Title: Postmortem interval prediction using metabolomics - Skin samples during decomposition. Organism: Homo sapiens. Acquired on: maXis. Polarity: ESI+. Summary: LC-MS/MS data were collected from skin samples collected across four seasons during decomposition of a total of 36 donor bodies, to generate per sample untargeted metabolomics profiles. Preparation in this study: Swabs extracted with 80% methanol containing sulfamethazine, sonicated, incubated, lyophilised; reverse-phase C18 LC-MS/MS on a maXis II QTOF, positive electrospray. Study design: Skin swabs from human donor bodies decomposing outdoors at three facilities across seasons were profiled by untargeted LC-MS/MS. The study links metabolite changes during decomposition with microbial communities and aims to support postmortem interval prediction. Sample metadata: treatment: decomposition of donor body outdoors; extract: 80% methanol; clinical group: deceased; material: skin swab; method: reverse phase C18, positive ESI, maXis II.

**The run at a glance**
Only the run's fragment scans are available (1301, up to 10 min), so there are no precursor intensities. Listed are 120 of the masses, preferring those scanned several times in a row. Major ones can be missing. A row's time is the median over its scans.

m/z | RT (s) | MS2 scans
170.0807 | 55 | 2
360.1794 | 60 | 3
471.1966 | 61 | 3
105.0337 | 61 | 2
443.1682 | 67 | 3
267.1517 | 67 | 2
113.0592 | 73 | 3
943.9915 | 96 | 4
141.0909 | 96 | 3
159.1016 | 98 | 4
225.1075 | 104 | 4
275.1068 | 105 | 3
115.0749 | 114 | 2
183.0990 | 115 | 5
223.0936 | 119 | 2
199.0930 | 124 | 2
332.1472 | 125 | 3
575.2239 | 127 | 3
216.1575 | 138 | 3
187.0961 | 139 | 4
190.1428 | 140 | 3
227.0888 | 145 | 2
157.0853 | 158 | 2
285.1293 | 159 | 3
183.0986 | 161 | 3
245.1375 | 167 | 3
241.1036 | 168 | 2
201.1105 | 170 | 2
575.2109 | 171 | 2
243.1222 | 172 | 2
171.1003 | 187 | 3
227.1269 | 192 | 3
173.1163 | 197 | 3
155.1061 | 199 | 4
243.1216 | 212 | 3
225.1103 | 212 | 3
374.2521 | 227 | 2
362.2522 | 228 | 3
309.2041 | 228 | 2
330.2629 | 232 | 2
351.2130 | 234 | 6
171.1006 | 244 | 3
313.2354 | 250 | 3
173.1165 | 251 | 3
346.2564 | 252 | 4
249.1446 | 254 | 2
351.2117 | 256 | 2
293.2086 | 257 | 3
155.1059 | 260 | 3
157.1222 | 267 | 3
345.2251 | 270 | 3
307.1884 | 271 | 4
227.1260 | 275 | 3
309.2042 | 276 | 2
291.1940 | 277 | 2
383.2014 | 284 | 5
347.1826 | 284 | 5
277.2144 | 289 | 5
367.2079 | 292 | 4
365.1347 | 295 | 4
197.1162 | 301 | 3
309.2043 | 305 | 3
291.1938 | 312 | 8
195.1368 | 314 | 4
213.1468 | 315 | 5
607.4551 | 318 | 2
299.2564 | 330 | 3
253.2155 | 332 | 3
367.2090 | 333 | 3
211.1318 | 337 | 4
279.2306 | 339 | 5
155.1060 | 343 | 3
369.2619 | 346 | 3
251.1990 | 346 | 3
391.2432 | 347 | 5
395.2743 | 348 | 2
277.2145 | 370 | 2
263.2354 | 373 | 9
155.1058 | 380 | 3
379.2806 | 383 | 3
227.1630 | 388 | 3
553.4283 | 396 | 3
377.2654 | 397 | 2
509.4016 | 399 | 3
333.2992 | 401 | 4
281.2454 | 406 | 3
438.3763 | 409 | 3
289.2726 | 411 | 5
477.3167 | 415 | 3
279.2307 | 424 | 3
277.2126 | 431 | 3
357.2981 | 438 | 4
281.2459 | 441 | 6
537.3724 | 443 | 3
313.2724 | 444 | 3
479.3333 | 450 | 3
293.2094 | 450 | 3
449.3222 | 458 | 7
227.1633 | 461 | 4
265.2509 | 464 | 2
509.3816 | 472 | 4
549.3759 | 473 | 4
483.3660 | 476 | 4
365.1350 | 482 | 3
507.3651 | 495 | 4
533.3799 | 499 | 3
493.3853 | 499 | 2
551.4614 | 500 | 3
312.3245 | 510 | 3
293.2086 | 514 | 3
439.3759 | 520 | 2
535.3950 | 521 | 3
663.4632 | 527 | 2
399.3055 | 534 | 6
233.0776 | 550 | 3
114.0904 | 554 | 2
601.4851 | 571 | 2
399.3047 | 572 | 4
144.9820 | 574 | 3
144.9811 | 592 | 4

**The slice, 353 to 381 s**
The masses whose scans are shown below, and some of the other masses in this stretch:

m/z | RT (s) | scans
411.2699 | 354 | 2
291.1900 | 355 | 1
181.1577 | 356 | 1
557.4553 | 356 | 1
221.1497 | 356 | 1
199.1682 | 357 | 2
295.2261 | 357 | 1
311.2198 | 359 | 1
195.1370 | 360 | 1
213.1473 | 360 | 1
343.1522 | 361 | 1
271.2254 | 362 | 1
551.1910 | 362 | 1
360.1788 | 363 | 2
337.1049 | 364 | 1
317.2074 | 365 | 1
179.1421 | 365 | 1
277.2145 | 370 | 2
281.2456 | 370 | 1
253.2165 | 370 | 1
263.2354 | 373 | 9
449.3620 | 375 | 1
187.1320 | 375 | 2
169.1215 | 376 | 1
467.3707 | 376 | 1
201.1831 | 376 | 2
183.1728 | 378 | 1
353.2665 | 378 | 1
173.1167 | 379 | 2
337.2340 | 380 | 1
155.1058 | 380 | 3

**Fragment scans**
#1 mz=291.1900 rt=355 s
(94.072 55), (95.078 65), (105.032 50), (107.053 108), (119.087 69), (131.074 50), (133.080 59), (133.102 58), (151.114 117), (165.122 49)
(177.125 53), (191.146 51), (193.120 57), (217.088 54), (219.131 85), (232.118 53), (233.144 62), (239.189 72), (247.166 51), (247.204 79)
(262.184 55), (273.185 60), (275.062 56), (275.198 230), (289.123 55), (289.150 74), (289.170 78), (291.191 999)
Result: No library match. No confident formula. Losses from the precursor: C3H9N to 232.118.

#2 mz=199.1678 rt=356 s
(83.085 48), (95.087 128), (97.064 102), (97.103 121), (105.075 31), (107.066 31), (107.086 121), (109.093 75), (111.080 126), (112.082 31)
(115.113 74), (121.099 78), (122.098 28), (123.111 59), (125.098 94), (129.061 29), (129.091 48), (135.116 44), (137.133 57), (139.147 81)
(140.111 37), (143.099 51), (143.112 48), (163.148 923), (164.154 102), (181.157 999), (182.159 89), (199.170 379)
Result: Likely gamma-Dodecalactone, CCCCCCCCC1CCC(=O)O1 or a close isomer (C12H22O2, [M+H]+). Likely class: Lactones.
Peaks: 83.085: C6H11+ | 95.087: C7H11+ | 97.064: C6H9O+ | 97.103: C7H13+ | 107.086: C8H11+ | 111.080: C7H11O+ (C5H12O lost) | 115.113: C7H15O+ (C5H8O lost) | 125.098: C8H13O+ (C4H10O lost) | 129.091: C7H13O2+ (C5H10 lost) | 135.116: C10H15+ | 137.133: C10H17+ (C2H6O2 lost) | 139.147: C10H19+ (C2H4O2 lost) | 163.148: C12H19+ (2 H2O lost) | 181.157: C12H21O+ (H2O lost) | 199.170: C12H23O2+ precursor

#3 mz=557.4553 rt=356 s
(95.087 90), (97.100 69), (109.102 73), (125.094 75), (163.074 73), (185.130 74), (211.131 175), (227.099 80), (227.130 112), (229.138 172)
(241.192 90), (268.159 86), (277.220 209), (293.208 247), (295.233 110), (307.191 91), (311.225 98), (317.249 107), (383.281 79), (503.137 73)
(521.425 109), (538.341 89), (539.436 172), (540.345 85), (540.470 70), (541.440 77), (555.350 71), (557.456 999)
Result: Tentative composition C36H61O4+. This scan alone may not settle the call.

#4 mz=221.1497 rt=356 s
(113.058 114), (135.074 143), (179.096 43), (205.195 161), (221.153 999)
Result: Comes out with scan 2, and the two masses fit one molecule, C12H22O2, as [M+H]+ there and [M+Na]+ here. The ion is then C12H22NaO2+.

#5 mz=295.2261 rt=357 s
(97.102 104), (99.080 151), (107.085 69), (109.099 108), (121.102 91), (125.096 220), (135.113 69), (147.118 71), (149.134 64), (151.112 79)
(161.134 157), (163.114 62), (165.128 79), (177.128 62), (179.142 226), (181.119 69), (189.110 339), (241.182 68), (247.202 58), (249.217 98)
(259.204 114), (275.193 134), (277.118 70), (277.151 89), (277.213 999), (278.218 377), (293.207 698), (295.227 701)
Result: C18H31O3+; most likely C18H30O3 as [M+H]+. No structure assigned.

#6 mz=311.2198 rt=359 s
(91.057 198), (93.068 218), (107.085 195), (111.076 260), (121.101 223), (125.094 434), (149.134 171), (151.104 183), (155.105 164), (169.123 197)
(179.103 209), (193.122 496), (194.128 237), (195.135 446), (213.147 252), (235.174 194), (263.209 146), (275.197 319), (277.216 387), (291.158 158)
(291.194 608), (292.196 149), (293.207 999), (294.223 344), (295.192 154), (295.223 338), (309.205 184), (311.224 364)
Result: Tentative composition C18H31O4+. This scan alone may not settle the call.

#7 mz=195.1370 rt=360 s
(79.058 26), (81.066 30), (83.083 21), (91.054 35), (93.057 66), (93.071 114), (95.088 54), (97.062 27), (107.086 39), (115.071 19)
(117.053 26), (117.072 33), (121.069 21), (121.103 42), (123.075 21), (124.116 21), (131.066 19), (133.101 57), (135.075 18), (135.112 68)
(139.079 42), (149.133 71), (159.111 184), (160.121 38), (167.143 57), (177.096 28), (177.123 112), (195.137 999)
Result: The ion is C12H19O2+.

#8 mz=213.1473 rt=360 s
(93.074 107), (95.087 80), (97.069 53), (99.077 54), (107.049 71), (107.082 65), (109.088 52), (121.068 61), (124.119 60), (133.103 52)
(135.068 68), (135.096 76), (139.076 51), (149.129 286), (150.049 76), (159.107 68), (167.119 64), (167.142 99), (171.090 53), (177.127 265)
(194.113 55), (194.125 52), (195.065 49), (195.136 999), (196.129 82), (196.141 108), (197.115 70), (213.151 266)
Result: Tentative composition C12H21O3+.

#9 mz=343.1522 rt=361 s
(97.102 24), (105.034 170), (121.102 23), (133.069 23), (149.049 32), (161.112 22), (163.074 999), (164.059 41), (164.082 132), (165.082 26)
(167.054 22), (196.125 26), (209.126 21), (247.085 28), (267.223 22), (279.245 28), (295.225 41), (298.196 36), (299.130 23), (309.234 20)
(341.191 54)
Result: [M+H]+ of C20H22O5; best candidate, uncertain: Di(propylene glycol) dibenzoate, CC(COCC(C)OC(=O)c1ccccc1)OC(=O)c1ccccc1. Likely class: Benzene and substituted derivatives.
Candidates for C20H22O5 [M+H]+, with the chance of each: Di(propylene glycol) dibenzoate, CC(COCC(C)OC(=O)c1ccccc1)OC(=O)c1ccccc1: 58% | 2-(2-benzoyloxypropoxy)propyl benzoate, CC(COC(=O)c1ccccc1)OCC(C)OC(=O)c1ccccc1: 11% | 3-(3-benzoyloxypropoxy)propyl benzoate, O=C(OCCCOCCCOC(=O)c1ccccc1)c1ccccc1: 10% | 2-(1-benzoyloxypropan-2-yloxy)propyl benzoate, CC(COC(=O)c1ccccc1)OC(C)COC(=O)c1ccccc1: 9% | none of these: 12%
Peaks: 105.034: C7H5O+ | 163.074: C10H11O2+

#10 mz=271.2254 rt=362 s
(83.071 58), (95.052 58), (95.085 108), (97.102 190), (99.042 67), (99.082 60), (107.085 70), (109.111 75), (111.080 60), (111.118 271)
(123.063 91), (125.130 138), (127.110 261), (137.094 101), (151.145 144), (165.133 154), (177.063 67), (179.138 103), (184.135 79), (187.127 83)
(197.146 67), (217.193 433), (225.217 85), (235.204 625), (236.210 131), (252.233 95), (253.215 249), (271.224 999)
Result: Tentative composition C16H31O3+.

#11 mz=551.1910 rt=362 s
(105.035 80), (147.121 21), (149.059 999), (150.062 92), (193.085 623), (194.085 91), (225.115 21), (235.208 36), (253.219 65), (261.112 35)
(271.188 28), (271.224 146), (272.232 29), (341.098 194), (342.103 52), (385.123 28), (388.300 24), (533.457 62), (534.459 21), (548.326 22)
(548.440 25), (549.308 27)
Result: C30H31O10+; most likely C30H30O10 as [M+H]+. No structure assigned. Likely class: Benzene and substituted derivatives.
Candidates for C30H30O10 [M+H]+, with the chance of each: O=C(OCCOCCOC(=O)c1ccccc1C(=O)OCCOCCOC(=O)c1ccccc1)c1ccccc1 (in silico): 22% | none of these: 78%
Peaks: 105.035: C7H5O+ | 149.059: C9H9O2+ | 193.085: C11H13O3+

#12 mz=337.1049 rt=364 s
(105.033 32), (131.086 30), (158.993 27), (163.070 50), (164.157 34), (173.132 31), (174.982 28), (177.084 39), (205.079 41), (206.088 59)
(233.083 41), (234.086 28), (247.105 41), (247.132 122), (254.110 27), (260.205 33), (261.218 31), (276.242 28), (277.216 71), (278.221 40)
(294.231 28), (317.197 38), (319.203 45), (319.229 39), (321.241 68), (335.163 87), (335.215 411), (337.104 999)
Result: Tentative composition C18H18NaO5+. Another ion of the same compound would help confirm this.

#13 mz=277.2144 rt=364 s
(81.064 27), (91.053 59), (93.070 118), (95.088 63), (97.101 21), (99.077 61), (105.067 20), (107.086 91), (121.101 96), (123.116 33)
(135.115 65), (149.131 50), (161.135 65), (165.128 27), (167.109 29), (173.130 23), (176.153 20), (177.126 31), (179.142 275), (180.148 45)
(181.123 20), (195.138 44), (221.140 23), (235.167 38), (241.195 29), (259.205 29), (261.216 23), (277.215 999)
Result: The ion is C18H29O2+.
Peaks: 91.053: C7H7+ | 93.070: C7H9+ | 97.101: C7H13+ | 107.086: C8H11+ | 121.101: C9H13+ | 123.116: C9H15+ | 149.131: C11H17+ | 165.128: C11H17O+ | 177.126: C12H17O+ | 179.142: C12H19O+ (C6H10O lost) | 181.123: C11H17O2+ (C7H12 lost) | 195.138: C12H19O2+ (C6H10 lost) | 235.167: C15H23O2+ (C3H6 lost) | 241.195: C18H25+ (2 H2O lost) | 259.205: C18H27O+ (H2O lost) | 277.215: C18H29O2+ precursor

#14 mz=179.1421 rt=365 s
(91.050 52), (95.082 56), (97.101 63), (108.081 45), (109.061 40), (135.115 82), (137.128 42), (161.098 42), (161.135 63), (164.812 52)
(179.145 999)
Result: Tentative composition C12H19O+.

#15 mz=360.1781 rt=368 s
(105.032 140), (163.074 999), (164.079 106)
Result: [M+NH4]+ of C20H22O5; best candidate, uncertain: Di(propylene glycol) dibenzoate, CC(COCC(C)OC(=O)c1ccccc1)OC(=O)c1ccccc1. Likely class: Benzene and substituted derivatives.
Candidates for C20H22O5 [M+NH4]+, with the chance of each: Di(propylene glycol) dibenzoate, CC(COCC(C)OC(=O)c1ccccc1)OC(=O)c1ccccc1: 63% | 2-(2-benzoyloxypropoxy)propyl benzoate, CC(COC(=O)c1ccccc1)OCC(C)OC(=O)c1ccccc1: 14% | 2-(1-benzoyloxypropan-2-yloxy)propyl benzoate, CC(COC(=O)c1ccccc1)OC(C)COC(=O)c1ccccc1: 6% | 3-(3-benzoyloxypropoxy)propyl benzoate, O=C(OCCCOCCCOC(=O)c1ccccc1)c1ccccc1: 4% | none of these: 13%
Peaks: 105.032: C7H5O+ | 163.074: C10H11O2+

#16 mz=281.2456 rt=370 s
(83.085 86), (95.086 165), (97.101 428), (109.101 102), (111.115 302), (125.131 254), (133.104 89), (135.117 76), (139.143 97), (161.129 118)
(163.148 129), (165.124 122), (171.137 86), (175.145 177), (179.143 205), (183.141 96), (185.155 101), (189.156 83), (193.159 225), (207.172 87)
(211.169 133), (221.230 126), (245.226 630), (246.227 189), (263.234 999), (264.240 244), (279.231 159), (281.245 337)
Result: The ion is C18H33O2+. Likely class: Fatty Acyls.
Peaks: 83.085: C6H11+ | 95.086: C7H11+ | 97.101: C7H13+ | 109.101: C8H13+ | 111.115: C8H15+ | 125.131: C9H17+ | 135.117: C10H15+ | 163.148: C12H19+ | 171.137: C10H19O2+ | 179.143: C12H19O+ | 185.155: C11H21O2+ (C7H12 lost) | 193.159: C13H21O+ (C5H12O lost) | 207.172: C14H23O+ (C4H10O lost) | 211.169: C13H23O2+ (C5H10 lost) | 245.226: C18H29+ (2 H2O lost) | 281.245: C18H33O2+ precursor

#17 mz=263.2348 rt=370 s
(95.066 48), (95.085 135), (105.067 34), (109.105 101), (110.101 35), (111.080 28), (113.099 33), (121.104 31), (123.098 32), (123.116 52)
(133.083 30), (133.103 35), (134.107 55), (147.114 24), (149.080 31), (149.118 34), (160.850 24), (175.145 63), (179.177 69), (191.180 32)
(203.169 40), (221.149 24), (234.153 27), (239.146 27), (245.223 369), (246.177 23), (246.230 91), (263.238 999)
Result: Tentative composition C18H31O+.

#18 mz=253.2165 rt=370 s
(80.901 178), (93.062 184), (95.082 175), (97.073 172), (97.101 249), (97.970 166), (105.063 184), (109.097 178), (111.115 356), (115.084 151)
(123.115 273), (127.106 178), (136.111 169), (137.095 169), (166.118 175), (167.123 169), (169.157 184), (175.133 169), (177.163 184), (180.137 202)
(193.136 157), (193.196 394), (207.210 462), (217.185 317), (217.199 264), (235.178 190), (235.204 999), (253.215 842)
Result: The ion is C16H29O2+. Much of the strong signal is not assigned to this ion.

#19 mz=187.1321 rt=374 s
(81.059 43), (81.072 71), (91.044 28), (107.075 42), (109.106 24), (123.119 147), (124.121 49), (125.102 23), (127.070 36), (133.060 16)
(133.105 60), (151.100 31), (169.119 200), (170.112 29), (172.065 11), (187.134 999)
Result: Tentative composition C10H19O3+.

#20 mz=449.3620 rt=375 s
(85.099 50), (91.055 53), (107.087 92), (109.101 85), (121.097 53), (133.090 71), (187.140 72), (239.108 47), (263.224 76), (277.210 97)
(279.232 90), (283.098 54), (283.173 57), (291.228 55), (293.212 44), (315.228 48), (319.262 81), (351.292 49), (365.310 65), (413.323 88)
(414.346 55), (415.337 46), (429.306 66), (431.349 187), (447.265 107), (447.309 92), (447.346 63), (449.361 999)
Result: Tentative composition C28H49O4+.

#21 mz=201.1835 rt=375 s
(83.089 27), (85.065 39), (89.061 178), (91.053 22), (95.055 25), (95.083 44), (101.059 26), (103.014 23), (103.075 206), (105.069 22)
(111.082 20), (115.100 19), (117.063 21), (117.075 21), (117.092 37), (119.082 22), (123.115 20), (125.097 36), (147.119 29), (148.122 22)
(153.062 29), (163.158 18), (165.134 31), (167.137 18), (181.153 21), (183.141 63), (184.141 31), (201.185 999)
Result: Tentative composition C12H25O2+.

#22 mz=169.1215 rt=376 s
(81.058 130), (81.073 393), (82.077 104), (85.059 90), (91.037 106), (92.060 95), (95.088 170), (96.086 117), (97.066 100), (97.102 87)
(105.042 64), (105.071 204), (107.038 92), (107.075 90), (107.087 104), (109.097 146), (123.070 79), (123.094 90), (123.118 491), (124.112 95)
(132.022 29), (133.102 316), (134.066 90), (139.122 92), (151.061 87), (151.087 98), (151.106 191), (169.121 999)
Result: C10H17O2+; most likely C10H16O2 as [M+H]+. No structure assigned.

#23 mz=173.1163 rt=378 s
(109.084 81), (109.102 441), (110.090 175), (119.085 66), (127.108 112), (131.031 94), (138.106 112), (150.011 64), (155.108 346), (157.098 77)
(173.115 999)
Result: C9H17O3+; most likely C9H16O3 as [M+H]+. No structure assigned.
Candidates for C9H16O3 [M+H]+, with the chance of each: 4-oxononanoic acid, CCCCCC(=O)CCC(=O)O: 8% | 4-hydroxy-3,5-dimethylcyclohexane-1-carboxylic acid, CC1CC(C(=O)O)CC(C)C1O: 5% | 3-hydroxy-3-(3-methylbutyl)oxolan-2-one, CC(C)CCC1(O)CCOC1=O: 5% | 3,3-diethyl-5-hydroxyoxan-2-one, CCC1(CC)CC(O)COC1=O: 4% | none of these: 78%
Peaks: 109.102: C8H13+ (CH2O2 + H2O lost) | 119.085: C9H11+ (3 H2O lost) | 155.108: C9H15O2+ (H2O lost) | 173.115: C9H17O3+ precursor

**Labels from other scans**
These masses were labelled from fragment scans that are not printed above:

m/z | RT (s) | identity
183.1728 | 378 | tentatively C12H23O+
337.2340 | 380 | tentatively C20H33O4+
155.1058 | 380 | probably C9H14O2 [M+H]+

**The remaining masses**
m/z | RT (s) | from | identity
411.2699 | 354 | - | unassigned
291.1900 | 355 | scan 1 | unassigned
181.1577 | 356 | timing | probably [M+H-H2O]+ of the molecule that gives 199.1682 (likely gamma-Dodecalactone or an isomer)
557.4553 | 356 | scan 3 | tentatively C36H61O4+
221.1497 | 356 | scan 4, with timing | probably [M+Na]+ of the molecule that gives 199.1682 (likely gamma-Dodecalactone or an isomer)
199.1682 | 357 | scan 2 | likely gamma-Dodecalactone or an isomer, C12H22O2 [M+H]+
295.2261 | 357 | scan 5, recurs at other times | probably C18H30O3 [M+H]+ (perhaps background, or a peak's tail)
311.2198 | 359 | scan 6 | tentatively C18H31O4+
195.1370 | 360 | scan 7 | probably C12H19O2+
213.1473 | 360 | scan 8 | tentatively C12H21O3+
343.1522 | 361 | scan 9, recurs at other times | tentatively Di(propylene glycol) dibenzoate, C20H22O5 [M+H]+, usually a lab contaminant (perhaps background, or a peak's tail)
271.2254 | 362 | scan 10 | tentatively C16H31O3+
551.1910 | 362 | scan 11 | probably C30H30O10 [M+H]+
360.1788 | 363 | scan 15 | tentatively Di(propylene glycol) dibenzoate, C20H22O5 [M+NH4]+, usually a lab contaminant
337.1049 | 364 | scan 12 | tentatively C18H18NaO5+
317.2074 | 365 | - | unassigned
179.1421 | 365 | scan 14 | tentatively C12H19O+
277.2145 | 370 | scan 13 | C18H29O2+
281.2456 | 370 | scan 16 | C18H33O2+
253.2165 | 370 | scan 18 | probably C16H29O2+ (the spectrum may be mixed)
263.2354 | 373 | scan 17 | tentatively C18H31O+
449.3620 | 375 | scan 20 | tentatively C28H49O4+
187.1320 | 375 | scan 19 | tentatively C10H19O3+
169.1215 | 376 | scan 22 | probably C10H16O2 [M+H]+
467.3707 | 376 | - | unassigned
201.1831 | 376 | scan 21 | tentatively C12H25O2+
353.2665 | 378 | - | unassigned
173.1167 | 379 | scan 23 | probably C9H16O3 [M+H]+

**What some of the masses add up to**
- At 357 s, 3 masses probably come from one molecule, likely gamma-Dodecalactone or an isomer (C12H22O2): 199.1682 [M+H]+, 221.1497 [M+Na]+ and 181.1577 [M+H-H2O]+.